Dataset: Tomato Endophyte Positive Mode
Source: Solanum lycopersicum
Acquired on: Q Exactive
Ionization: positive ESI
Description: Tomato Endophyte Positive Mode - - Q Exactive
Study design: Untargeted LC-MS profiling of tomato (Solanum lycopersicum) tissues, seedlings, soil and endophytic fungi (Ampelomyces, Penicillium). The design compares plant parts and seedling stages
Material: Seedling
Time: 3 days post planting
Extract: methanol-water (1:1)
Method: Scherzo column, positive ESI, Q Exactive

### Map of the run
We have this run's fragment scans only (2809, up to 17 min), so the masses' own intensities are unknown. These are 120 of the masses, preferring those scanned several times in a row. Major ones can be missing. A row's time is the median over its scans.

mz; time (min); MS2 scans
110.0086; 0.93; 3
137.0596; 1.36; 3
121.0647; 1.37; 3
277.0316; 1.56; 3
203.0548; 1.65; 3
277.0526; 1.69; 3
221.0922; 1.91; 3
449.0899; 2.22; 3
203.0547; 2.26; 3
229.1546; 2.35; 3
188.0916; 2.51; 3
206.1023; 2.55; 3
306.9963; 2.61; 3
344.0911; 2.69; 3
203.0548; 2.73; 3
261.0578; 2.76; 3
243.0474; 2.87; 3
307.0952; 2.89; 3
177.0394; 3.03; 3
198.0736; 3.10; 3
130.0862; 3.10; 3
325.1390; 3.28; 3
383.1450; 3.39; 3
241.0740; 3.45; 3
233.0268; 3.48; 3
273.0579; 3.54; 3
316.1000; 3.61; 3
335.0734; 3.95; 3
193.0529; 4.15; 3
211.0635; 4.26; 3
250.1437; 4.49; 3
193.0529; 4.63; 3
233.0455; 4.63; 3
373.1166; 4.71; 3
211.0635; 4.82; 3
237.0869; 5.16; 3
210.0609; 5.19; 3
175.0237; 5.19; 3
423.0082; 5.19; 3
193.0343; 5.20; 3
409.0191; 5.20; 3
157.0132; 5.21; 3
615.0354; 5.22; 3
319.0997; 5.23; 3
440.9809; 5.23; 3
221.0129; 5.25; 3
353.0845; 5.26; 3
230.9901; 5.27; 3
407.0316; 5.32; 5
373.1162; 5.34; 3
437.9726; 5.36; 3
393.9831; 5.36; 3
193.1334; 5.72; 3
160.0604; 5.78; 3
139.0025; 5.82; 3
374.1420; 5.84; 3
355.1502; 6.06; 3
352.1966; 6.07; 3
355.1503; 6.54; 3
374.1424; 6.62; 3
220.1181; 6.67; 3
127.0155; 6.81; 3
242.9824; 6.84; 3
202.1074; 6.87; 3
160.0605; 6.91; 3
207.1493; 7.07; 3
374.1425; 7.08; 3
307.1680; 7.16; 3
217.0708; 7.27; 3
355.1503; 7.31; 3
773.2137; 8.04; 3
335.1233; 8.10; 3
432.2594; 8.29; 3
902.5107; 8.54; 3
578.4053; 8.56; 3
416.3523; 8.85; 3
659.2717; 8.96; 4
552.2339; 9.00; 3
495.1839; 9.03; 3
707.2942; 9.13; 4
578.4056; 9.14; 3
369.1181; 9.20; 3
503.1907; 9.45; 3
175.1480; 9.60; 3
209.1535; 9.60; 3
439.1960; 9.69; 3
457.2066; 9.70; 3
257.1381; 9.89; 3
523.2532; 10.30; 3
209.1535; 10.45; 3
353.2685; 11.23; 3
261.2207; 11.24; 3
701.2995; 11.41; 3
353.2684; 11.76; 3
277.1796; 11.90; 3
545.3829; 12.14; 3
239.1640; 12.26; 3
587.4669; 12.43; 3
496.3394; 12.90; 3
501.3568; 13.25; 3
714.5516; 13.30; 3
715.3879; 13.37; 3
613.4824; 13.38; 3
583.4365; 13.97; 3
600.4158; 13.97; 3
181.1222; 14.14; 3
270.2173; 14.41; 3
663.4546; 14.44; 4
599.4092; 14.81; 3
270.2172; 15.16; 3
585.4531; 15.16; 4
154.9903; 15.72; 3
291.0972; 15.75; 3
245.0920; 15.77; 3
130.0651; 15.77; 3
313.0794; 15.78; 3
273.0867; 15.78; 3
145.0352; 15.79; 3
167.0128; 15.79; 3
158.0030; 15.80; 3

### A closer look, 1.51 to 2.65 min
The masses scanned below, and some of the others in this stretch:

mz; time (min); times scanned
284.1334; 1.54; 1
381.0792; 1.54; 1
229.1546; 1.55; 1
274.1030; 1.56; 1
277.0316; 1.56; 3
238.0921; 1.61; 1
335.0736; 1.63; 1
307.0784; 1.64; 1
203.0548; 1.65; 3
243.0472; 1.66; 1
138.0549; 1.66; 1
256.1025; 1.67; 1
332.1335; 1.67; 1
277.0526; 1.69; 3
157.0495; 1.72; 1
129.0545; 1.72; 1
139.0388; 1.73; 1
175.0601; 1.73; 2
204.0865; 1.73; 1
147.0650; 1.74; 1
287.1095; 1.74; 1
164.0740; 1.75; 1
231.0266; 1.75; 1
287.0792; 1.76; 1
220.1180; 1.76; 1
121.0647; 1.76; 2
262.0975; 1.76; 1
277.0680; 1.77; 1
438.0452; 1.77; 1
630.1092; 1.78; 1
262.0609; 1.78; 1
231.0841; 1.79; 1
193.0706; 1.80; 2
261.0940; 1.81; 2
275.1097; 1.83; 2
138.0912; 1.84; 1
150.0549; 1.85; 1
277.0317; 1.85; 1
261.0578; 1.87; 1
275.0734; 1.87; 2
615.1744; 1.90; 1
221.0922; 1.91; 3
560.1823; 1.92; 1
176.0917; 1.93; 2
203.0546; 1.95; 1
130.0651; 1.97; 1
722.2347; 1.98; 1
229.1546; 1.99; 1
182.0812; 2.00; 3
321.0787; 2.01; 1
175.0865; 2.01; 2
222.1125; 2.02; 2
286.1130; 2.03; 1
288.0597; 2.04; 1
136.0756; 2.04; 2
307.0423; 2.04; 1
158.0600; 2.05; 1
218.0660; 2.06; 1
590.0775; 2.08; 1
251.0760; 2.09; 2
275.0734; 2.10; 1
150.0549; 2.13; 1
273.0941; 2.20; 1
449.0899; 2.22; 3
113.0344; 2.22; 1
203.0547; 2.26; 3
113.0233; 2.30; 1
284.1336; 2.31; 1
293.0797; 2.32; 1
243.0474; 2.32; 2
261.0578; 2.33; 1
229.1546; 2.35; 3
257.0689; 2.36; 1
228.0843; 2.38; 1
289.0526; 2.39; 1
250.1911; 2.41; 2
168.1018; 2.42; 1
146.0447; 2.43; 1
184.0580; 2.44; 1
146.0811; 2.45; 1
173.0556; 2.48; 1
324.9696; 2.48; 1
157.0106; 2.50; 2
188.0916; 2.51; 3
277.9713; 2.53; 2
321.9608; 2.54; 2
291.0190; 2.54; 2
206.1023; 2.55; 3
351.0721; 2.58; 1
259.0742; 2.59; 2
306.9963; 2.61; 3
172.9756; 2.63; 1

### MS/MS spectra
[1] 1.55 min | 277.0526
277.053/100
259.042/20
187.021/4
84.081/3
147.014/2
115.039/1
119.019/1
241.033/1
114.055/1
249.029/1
Losses from the precursor: H2O to 259.042. Fragments with one fitting formula: 115.039 C5H7O3+. No formula scored well. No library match.

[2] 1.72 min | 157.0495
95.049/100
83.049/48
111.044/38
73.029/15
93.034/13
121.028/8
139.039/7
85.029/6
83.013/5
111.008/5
Composition C7H9O4+; not identified further. Possibly formed in the source.
Peaks:
  139.039: C7H7O3+ (loss of H2O)
  121.028: C7H5O2+ (loss of 2 H2O)
  111.044: C6H7O2+ (loss of CH2O2)
  111.008: C5H3O3+ (loss of C2H6O)
  95.049: C6H7O+ (loss of CH2O3)
  93.034: C6H5O+ (loss of CH2O2 + H2O)
  85.029: C4H5O2+ (loss of C3H4O2)
  83.049: C5H7O+ (loss of C2H2O3)
  83.013: C4H3O2+ (loss of C3H6O2)
  73.029: C3H5O2+ (loss of C4H4O2)

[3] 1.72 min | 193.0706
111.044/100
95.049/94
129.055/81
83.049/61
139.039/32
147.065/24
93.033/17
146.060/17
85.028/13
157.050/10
Quinic acid, C7H12O6, [M+H]+, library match (level 2). SMILES O=C(O)C1(O)CC(O)C(O)C(O)C1.
Peaks:
  157.050: C7H9O4+ (loss of 2 H2O)
  147.065: C6H11O4+ (loss of CH2O2)
  139.039: C7H7O3+ (loss of 3 H2O)
  129.055: C6H9O3+ (loss of CH2O2 + H2O)
  111.044: C6H7O2+
  95.049: C6H7O+
  93.033: C6H5O+
  85.028: C4H5O2+
  83.049: C5H7O+

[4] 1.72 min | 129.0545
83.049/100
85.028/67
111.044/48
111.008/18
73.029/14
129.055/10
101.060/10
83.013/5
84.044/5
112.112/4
Composition C6H9O3+; not identified further. Possibly formed in the source.
Peaks:
  129.055: C6H9O3+ precursor
  111.044: C6H7O2+ (loss of H2O)
  101.060: C5H9O2+ (loss of CO)
  85.028: C4H5O2+ (loss of C2H4O)
  83.049: C5H7O+ (loss of CH2O2)
  83.013: C4H3O2+ (loss of C2H6O)
  73.029: C3H5O2+ (loss of C3H4O)

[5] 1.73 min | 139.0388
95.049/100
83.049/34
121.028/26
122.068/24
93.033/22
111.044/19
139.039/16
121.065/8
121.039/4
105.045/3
Composition C7H7O3+; not identified further. Possibly formed in the source.
Peaks:
  139.039: C7H7O3+ precursor
  121.028: C7H5O2+ (loss of H2O)
  111.044: C6H7O2+ (loss of CO)
  95.049: C6H7O+ (loss of CO2)
  93.033: C6H5O+ (loss of CH2O2)
  83.049: C5H7O+ (loss of C2O2)

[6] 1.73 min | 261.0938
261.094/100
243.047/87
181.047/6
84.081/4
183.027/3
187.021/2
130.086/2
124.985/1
Ion formula probably C9H18NaO7+. Another ion of the same compound would help confirm this.

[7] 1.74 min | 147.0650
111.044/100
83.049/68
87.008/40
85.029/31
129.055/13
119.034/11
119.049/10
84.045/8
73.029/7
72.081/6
Composition C6H11O4+; not identified further. Possibly formed in the source.
Peaks:
  129.055: C6H9O3+ (loss of H2O)
  119.034: C4H7O4+ (loss of C2H4)
  111.044: C6H7O2+ (loss of 2 H2O)
  87.008: C3H3O3+ (loss of C3H8O)
  85.029: C4H5O2+ (loss of C2H6O2)
  83.049: C5H7O+ (loss of CH2O2 + H2O)
  73.029: C3H5O2+ (loss of C3H6O2)

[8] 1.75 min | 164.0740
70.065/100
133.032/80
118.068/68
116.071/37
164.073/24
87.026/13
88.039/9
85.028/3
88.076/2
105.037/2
Composition C6H14NO2S+; not identified further.
Peaks:
  164.073: C6H14NO2S+ precursor
  133.032: C5H9O2S+ (loss of CH5N)
  118.068: C5H12NS+ (loss of CH2O2)
  116.071: C5H10NO2+ (loss of CH4S)
  88.039: C3H6NO2+ (loss of C3H8S)
  87.026: C4H7S+ (loss of C2H7NO2)
  70.065: C4H8N+ (loss of C2H6O2S)

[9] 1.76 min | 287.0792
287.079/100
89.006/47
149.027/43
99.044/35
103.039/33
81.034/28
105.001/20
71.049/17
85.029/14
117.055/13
Likely formula C9H18O8S ([M+H]+, ion C9H19O8S+).
Peaks:
  287.079: C9H19O8S+ precursor
  149.027: C5H9O3S+
  117.055: C5H9O3+
  105.001: C3H5O2S+
  103.039: C4H7O3+
  99.044: C5H7O2+
  89.006: C3H5OS+
  85.029: C4H5O2+
  81.034: C5H5O+
  71.049: C4H7O+
Structure candidates for C9H18O8S [M+H]+, most likely first:
  O=C(O)C(O)CCS(=O)CC(O)C(O)C(O)CO (in silico): 13%
  not listed: 87%

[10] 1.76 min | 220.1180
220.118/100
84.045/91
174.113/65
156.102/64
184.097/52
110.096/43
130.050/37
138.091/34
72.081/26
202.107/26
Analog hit: a known compound | CC(CO)NC(CCC(=O)O)C(=O)O | [M+H]+ | delta +14.0157 | +CH2. (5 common, 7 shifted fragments) Likely C9H17NO5, observed as [M+H]+. Likely change: one more CH2 (methylated form or homolog). Treat the relationship as a lead only.
Peaks:
  220.118: C9H18NO5+ precursor
  202.107: C9H16NO4+ (loss of H2O)
  184.097: C9H14NO3+ (loss of 2 H2O)
  174.113: C8H16NO3+ (loss of CH2O2)
  156.102: C8H14NO2+ (loss of CH2O2 + H2O)
  138.091: C8H12NO+
  130.050: C5H8NO3+ (loss of C4H10O2)
  110.096: C7H12N+
  84.045: C4H6NO+
  72.081: C4H10N+

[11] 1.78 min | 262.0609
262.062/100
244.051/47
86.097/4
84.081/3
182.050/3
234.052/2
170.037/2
Ion formula probably C8H14NaO8+. What was isolated is the M+1 isotope of that ion.

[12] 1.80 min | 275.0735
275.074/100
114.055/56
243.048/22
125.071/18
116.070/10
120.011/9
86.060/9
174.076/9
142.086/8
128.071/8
Losses from the precursor: CH4O to 243.048. Fragments with one fitting formula: 128.071 C6H10NO2+, 125.071 C6H9N2O+, 116.070 C5H10NO2+, 114.055 C5H8NO2+, 86.060 C4H8NO+. Ranked ion formulas (unconfirmed): C7H11N6O6+ 0.10. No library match.

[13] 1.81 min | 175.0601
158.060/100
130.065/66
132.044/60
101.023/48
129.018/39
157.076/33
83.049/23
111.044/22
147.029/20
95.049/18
Losses from the precursor: C2H4 to 147.029, C2H6O to 129.018, CH2O2 + H2O to 111.044. Fragments with one fitting formula: 147.029 C5H7O5+, 129.018 C5H5O4+, 111.044 C6H7O2+, 101.023 C4H5O3+, 95.049 C6H7O+, 83.049 C5H7O+. No formula scored well. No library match.

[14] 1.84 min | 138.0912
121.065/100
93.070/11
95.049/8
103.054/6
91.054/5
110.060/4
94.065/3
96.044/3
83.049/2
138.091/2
Composition C8H12NO+; not identified further.
Peaks:
  138.091: C8H12NO+ precursor
  121.065: C8H9O+ (loss of NH3)
  110.060: C6H8NO+ (loss of C2H4)
  103.054: C8H7+ (loss of H2O + NH3)
  95.049: C6H7O+ (loss of C2H5N)
  93.070: C7H9+ (loss of CH3NO)
  91.054: C7H7+ (loss of CH5NO)

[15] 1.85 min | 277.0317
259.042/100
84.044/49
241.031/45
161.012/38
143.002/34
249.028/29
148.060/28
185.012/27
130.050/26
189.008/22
Fragments with one fitting formula: 130.050 C5H8NO3+, 84.044 C4H6NO+. Often a marker: 84.044 (glutamate or glutamine fragment); isomers are possible. No formula scored well. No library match.

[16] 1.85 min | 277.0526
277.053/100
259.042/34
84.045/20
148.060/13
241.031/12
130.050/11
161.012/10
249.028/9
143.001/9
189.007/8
Likely formula C8H14O9 ([M+Na]+, ion C8H14NaO9+).

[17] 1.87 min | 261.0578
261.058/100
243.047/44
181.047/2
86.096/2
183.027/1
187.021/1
Likely formula C8H14O8 ([M+Na]+, ion C8H14NaO8+).
Peaks:
  261.058: C8H14NaO8+ precursor
  243.047: C8H12NaO7+ (loss of H2O)
  181.047: C7H10NaO4+ (loss of CH4O4)

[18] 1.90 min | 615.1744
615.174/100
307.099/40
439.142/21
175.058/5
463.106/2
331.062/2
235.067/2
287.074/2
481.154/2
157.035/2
Likely formula C21H36O19 ([M+Na]+, ion C21H36NaO19+).
Peaks:
  615.174: C21H36NaO19+ precursor
  463.106: C16H24NaO14+
  439.142: C15H28NaO13+
  331.062: C11H16NaO10+
  307.099: C10H20NaO9+
  287.074: C10H16NaO8+
  175.058: C5H12NaO5+

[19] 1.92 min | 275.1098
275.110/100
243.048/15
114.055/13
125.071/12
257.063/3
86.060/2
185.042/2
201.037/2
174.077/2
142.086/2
Reads as metal adduct ion.

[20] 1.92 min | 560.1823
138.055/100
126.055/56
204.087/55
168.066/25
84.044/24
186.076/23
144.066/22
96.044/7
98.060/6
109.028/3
Composition C20H34NO17+; not identified further.
Peaks:
  204.087: C8H14NO5+
  186.076: C8H12NO4+
  168.066: C8H10NO3+
  144.066: C6H10NO3+
  138.055: C7H8NO2+
  126.055: C6H8NO2+
  98.060: C5H8NO+
  96.044: C5H6NO+
  84.044: C4H6NO+

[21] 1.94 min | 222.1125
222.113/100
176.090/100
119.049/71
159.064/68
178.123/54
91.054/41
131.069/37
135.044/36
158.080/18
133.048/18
Composition C12H16NO3+; not identified further. This scan alone may not settle the call.
Peaks:
  222.113: C12H16NO3+ precursor
  178.123: C11H16NO+ (loss of CO2)
  135.044: C8H7O2+ (loss of C4H9NO)
  119.049: C8H7O+
  91.054: C7H7+

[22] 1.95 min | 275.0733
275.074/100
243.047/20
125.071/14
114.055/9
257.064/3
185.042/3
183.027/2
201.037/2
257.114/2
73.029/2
Likely formula C9H16O8 ([M+Na]+, ion C9H16NaO8+). This scan alone may not settle the call.
Peaks:
  275.074: C9H16NaO8+ precursor
  257.064: C9H14NaO7+ (loss of H2O)
  243.047: C8H12NaO7+ (loss of CH4O)
  201.037: C6H10NaO6+ (loss of C3H6O2)
  185.042: C6H10NaO5+ (loss of C3H6O3)
  183.027: C6H8NaO5+ (loss of C3H8O3)
  73.029: C3H5O2+

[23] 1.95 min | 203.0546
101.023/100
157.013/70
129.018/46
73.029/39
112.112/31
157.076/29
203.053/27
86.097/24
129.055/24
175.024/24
Losses from the precursor: C2H4 to 175.024, C2H6O to 157.013, C2H2O3 to 129.055. Fragments with one fitting formula: 157.013 C6H5O5+, 129.055 C6H9O3+, 129.018 C5H5O4+, 101.023 C4H5O3+, 73.029 C3H5O2+. No formula scored well. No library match.

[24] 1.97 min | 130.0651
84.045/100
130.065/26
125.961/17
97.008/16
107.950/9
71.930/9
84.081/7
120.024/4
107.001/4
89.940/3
Ion formula probably C9H8N+. Possibly formed in the source. Some main peaks are unassigned, so the spectrum may be mixed.

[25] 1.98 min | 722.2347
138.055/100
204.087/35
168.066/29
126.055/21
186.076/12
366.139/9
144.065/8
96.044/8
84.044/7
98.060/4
Composition C26H44NO22+; not identified further.
Peaks:
  366.139: C14H24NO10+
  204.087: C8H14NO5+
  186.076: C8H12NO4+
  168.066: C8H10NO3+
  144.065: C6H10NO3+
  138.055: C7H8NO2+
  126.055: C6H8NO2+
  98.060: C5H8NO+
  96.044: C5H6NO+
  84.044: C4H6NO+

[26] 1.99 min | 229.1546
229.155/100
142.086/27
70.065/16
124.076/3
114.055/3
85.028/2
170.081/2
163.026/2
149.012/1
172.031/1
Composition C11H21N2O3+; not identified further.
Peaks:
  229.155: C11H21N2O3+ precursor
  170.081: C8H12NO3+ (loss of C3H9N)
  142.086: C7H12NO2+ (loss of C4H9NO)
  124.076: C7H10NO+
  114.055: C5H8NO2+
  85.028: C4H5O2+
  70.065: C4H8N+
Structure candidates, most likely first:
  Tmap, CC(C(=O)N1CCCC1C(=O)[O-])[N+](C)(C)C as [M]+: 27%
  C[N+](C)(C)CCC(=O)N1CCCC1C(=O)O as [M]+ (in silico): 5%
  not listed: 68%

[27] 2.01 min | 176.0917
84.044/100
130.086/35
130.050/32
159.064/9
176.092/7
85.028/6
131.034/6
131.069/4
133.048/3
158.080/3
[M+H]+ of C7H13NO4, probably Poly(gamma-ethyl L-glutamate), CCOC(=O)CCC(N)C(=O)O.
Peaks:
  176.092: C7H14NO4+ precursor
  131.034: C5H7O4+ (loss of C2H7N)
  130.086: C6H12NO2+ (loss of CH2O2)
  130.050: C5H8NO3+ (loss of C2H6O)
  85.028: C4H5O2+ (loss of C3H9NO2)
  84.044: C4H6NO+ (loss of C3H8O3)
Structure candidates for C7H13NO4 [M+H]+, most likely first:
  Poly(gamma-ethyl L-glutamate), CCOC(=O)CCC(N)C(=O)O: 77%
  not listed: 23%

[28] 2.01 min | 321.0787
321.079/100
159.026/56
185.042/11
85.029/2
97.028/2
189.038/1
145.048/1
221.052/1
Likely formula C10H18O10 ([M+Na]+, ion C10H18NaO10+).
Peaks:
  321.079: C10H18NaO10+ precursor
  185.042: C6H10NaO5+
  159.026: C4H8NaO5+

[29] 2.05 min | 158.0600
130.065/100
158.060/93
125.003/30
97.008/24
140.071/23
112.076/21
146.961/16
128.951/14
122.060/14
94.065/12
Ion formula probably C10H8NO+. Possibly formed in the source.

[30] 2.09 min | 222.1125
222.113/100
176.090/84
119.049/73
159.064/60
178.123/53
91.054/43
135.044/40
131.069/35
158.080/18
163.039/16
Composition C12H16NO3+; not identified further. This scan alone may not settle the call.
Peaks:
  222.113: C12H16NO3+ precursor
  178.123: C11H16NO+ (loss of CO2)
  163.039: C9H7O3+ (loss of C3H9N)
  135.044: C8H7O2+ (loss of C4H9NO)
  119.049: C8H7O+
  91.054: C7H7+

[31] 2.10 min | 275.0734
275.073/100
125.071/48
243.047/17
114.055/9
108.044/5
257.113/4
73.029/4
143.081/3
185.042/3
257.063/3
Composition C9H16NaO8+; not identified further. This scan alone may not settle the call.

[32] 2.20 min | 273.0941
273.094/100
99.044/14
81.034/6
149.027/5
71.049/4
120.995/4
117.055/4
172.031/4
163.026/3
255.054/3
Fragments with one fitting formula: 117.055 C5H9O3+, 99.044 C5H7O2+, 81.034 C5H5O+, 71.049 C4H7O+. No formula scored well. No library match.

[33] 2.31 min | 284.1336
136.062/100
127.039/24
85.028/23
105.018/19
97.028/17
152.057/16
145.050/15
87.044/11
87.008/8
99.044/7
Ion formula probably C10H22NO8+. Another ion of the same compound would help confirm this.

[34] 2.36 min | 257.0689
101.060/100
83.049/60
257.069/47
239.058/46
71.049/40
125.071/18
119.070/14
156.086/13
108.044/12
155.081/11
Losses from the precursor: H2O to 239.058. Ranked ion formulas (unconfirmed): C10H14N2O4P+ 0.72; C8H17O7S+ 0.25. Top candidate: [M+H]+ of C10H13N2O4P. Assuming C10H14N2O4P+: assigned ions: 239.058 C10H12N2O3P+, 125.071 C6H9N2O+, 108.044 C6H6NO+, 83.049 C5H7O+, 71.049 C4H7O+. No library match.

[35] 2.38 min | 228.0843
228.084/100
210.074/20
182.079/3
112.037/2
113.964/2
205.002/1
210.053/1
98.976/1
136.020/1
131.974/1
Likely formula C8H15NO5 ([M+Na]+, ion C8H15NNaO5+). This scan alone may not settle the call.
Peaks:
  228.084: C8H15NNaO5+ precursor
  210.074: C8H13NNaO4+ (loss of H2O)
  182.079: C7H13NNaO3+ (loss of CH2O2)
  112.037: C3H7NNaO2+

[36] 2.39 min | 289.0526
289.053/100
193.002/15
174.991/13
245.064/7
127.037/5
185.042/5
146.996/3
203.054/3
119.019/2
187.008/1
Composition C9H14NaO9+; not identified further. This scan alone may not settle the call.

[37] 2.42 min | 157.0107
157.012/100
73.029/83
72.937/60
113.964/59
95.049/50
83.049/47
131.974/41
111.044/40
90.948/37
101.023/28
Ion formula probably C4H6NaO5+. This scan alone may not settle the call. Some main peaks are unassigned, so the spectrum may be mixed.

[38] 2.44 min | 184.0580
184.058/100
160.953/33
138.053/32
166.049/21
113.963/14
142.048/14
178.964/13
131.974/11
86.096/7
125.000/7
Likely formula C6H11NO4 ([M+Na]+, ion C6H11NNaO4+).

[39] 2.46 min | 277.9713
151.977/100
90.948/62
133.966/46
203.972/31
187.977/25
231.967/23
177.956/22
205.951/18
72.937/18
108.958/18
Reads as inorganic or metal-containing ion.

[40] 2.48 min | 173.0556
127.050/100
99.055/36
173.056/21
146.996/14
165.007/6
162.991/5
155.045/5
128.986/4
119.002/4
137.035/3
Likely formula C6H8N2O4 ([M+H]+, ion C6H9N2O4+).
Peaks:
  173.056: C6H9N2O4+ precursor
  155.045: C6H7N2O3+ (loss of H2O)
  127.050: C5H7N2O2+ (loss of CH2O2)
  99.055: C4H7N2O+ (loss of C2H2O3)

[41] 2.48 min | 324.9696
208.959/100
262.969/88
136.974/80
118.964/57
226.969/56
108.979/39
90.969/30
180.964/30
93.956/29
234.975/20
Reads as inorganic or metal-containing ion.

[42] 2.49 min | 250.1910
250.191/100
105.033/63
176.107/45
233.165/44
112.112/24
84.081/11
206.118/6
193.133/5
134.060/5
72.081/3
[M+H]+ of C14H23N3O, probably N-[4-(3-aminopropylamino)butyl]benzamide, NCCCNCCCCNC(=O)c1ccccc1.
Peaks:
  250.191: C14H24N3O+ precursor
  233.165: C14H21N2O+ (loss of NH3)
  193.133: C11H17N2O+ (piece *NCCCCNC(=O)c1ccccc1)
  176.107: C11H14NO+ (piece *CCCCNC(=O)c1ccccc1)
  134.060: C8H8NO+ (piece *CNC(=O)c1ccccc1)
  112.112: C7H14N+
  105.033: C7H5O+ benzoyl
  84.081: C5H10N+
  72.081: C4H10N+
Structure candidates for C14H23N3O [M+H]+, most likely first:
  N-[4-(3-aminopropylamino)butyl]benzamide, NCCCNCCCCNC(=O)c1ccccc1: 75%
  not listed: 25%

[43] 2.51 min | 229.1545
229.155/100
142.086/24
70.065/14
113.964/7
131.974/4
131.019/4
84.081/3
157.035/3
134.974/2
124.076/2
Ion formula probably C11H21N2O3+.
Peaks:
  229.155: C11H21N2O3+ precursor
  142.086: C7H12NO2+ (loss of C4H9NO)
  124.076: C7H10NO+
  84.081: C5H10N+
  70.065: C4H8N+
Structure candidates, most likely first:
  Tmap, CC(C(=O)N1CCCC1C(=O)[O-])[N+](C)(C)C as [M]+: 37%
  C[N+](C)(C)CCC(=O)N1CCCC1C(=O)O as [M]+ (in silico): 3%
  not listed: 60%

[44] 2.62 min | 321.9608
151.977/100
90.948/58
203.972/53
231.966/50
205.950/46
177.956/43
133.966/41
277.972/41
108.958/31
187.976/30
Reads as inorganic or metal-containing ion.

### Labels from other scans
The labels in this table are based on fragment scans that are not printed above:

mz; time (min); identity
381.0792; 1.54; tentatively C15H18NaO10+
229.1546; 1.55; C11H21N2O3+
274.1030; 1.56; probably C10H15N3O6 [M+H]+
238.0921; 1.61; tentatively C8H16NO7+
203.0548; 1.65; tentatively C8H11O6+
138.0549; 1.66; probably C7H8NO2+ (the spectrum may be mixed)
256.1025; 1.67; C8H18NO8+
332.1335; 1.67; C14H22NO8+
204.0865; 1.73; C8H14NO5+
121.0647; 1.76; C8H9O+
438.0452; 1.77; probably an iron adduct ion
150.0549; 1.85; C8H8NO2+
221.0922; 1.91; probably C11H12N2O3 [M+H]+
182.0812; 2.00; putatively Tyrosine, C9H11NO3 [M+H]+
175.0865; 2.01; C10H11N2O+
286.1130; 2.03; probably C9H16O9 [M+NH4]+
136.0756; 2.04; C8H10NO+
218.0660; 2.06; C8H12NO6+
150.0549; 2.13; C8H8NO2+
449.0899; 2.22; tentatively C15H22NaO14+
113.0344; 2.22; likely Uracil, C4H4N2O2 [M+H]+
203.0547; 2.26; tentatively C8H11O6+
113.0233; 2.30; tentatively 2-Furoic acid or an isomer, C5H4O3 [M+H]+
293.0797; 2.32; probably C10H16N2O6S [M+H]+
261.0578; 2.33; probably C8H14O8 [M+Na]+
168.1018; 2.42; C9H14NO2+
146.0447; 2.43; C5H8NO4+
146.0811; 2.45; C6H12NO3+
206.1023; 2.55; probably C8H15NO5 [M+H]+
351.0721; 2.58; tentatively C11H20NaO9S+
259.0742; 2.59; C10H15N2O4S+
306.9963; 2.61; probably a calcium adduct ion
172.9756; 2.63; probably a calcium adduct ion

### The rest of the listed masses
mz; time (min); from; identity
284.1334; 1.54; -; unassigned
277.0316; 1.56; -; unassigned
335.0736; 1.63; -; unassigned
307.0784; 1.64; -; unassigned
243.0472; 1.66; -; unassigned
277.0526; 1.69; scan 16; probably C8H14O9 [M+Na]+
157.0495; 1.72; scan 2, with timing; probably [M+H-2H2O]+ of the molecule that gives 193.0706 (putatively Quinic acid)
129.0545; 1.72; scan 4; C6H9O3+
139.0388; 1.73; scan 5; C7H7O3+
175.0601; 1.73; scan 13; unassigned
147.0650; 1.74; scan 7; C6H11O4+
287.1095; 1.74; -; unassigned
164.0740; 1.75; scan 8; C6H14NO2S+
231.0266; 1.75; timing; probably [M+K]+ of the molecule that gives 193.0706 (putatively Quinic acid)
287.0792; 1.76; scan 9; probably C9H18O8S [M+H]+
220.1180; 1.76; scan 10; probably C9H17NO5 [M+H]+
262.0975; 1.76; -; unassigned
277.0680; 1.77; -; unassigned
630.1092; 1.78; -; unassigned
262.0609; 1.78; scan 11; perhaps an isotope peak of C8H14NaO8+
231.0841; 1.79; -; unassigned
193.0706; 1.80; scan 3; putatively Quinic acid, C7H12O6 [M+H]+
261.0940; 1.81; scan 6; tentatively C9H18NaO7+
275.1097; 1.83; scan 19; probably a metal adduct ion
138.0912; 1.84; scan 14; C8H12NO+
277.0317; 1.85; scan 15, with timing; probably [M+K]+ of the molecule that gives 261.0578 (C8H14O8)
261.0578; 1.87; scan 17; probably C8H14O8 [M+Na]+
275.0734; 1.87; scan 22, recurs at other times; probably C9H16O8 [M+Na]+ (perhaps background, or a peak's tail)
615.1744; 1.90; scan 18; probably C21H36O19 [M+Na]+
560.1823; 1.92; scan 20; C20H34NO17+
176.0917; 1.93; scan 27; likely Poly(gamma-ethyl L-glutamate), C7H13NO4 [M+H]+
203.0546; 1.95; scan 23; unassigned
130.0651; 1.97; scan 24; tentatively C9H8N+ (the spectrum may be mixed)
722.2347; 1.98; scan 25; C26H44NO22+
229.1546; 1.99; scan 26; C11H21N2O3+
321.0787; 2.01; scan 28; probably C10H18O10 [M+Na]+
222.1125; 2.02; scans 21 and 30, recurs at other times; probably C12H16NO3+ (perhaps background, or a peak's tail)
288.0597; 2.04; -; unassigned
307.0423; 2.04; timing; probably [M+K]+ of the molecule that gives 286.1130 (C9H16O9)
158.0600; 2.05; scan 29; tentatively C10H8NO+
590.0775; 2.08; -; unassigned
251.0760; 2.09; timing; probably [M+H-H2O]+ of the molecule that gives 286.1130 (C9H16O9)
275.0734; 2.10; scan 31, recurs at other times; probably C9H16NaO8+ (perhaps background, or a peak's tail)
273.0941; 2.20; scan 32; unassigned
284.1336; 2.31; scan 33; tentatively C10H22NO8+
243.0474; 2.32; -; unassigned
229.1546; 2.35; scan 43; tentatively C11H21N2O3+
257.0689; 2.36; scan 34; unassigned
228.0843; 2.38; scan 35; probably C8H15NO5 [M+Na]+
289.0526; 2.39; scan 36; probably C9H14NaO9+
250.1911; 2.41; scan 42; likely N-[4-(3-aminopropylamino)butyl]benzamide, C14H23N3O [M+H]+
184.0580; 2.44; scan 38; probably C6H11NO4 [M+Na]+
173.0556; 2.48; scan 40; probably C6H8N2O4 [M+H]+
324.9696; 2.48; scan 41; probably an inorganic or metal-containing ion
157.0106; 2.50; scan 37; tentatively C4H6NaO5+ (the spectrum may be mixed)
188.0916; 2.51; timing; probably [M+H-H2O]+ of the molecule that gives 206.1023 (C8H15NO5)
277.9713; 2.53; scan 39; probably an inorganic or metal-containing ion
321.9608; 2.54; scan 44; probably an inorganic or metal-containing ion
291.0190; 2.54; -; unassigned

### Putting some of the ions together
- At 1.80 min, 3 masses probably come from one molecule, putatively Quinic acid (C7H12O6): 193.0706 [M+H]+, 231.0266 [M+K]+ and 157.0495 [M+H-2H2O]+.
- At 1.87 min, 2 masses probably come from one molecule, C8H14O8: 261.0578 [M+Na]+ and 277.0317 [M+K]+.
- At 2.03 min, 3 masses probably come from one molecule, C9H16O9: 286.1130 [M+NH4]+, 307.0423 [M+K]+ and 251.0760 [M+H-H2O]+.
- At 2.55 min, 2 masses probably come from one molecule, C8H15NO5: 206.1023 [M+H]+ and 188.0916 [M+H-H2O]+.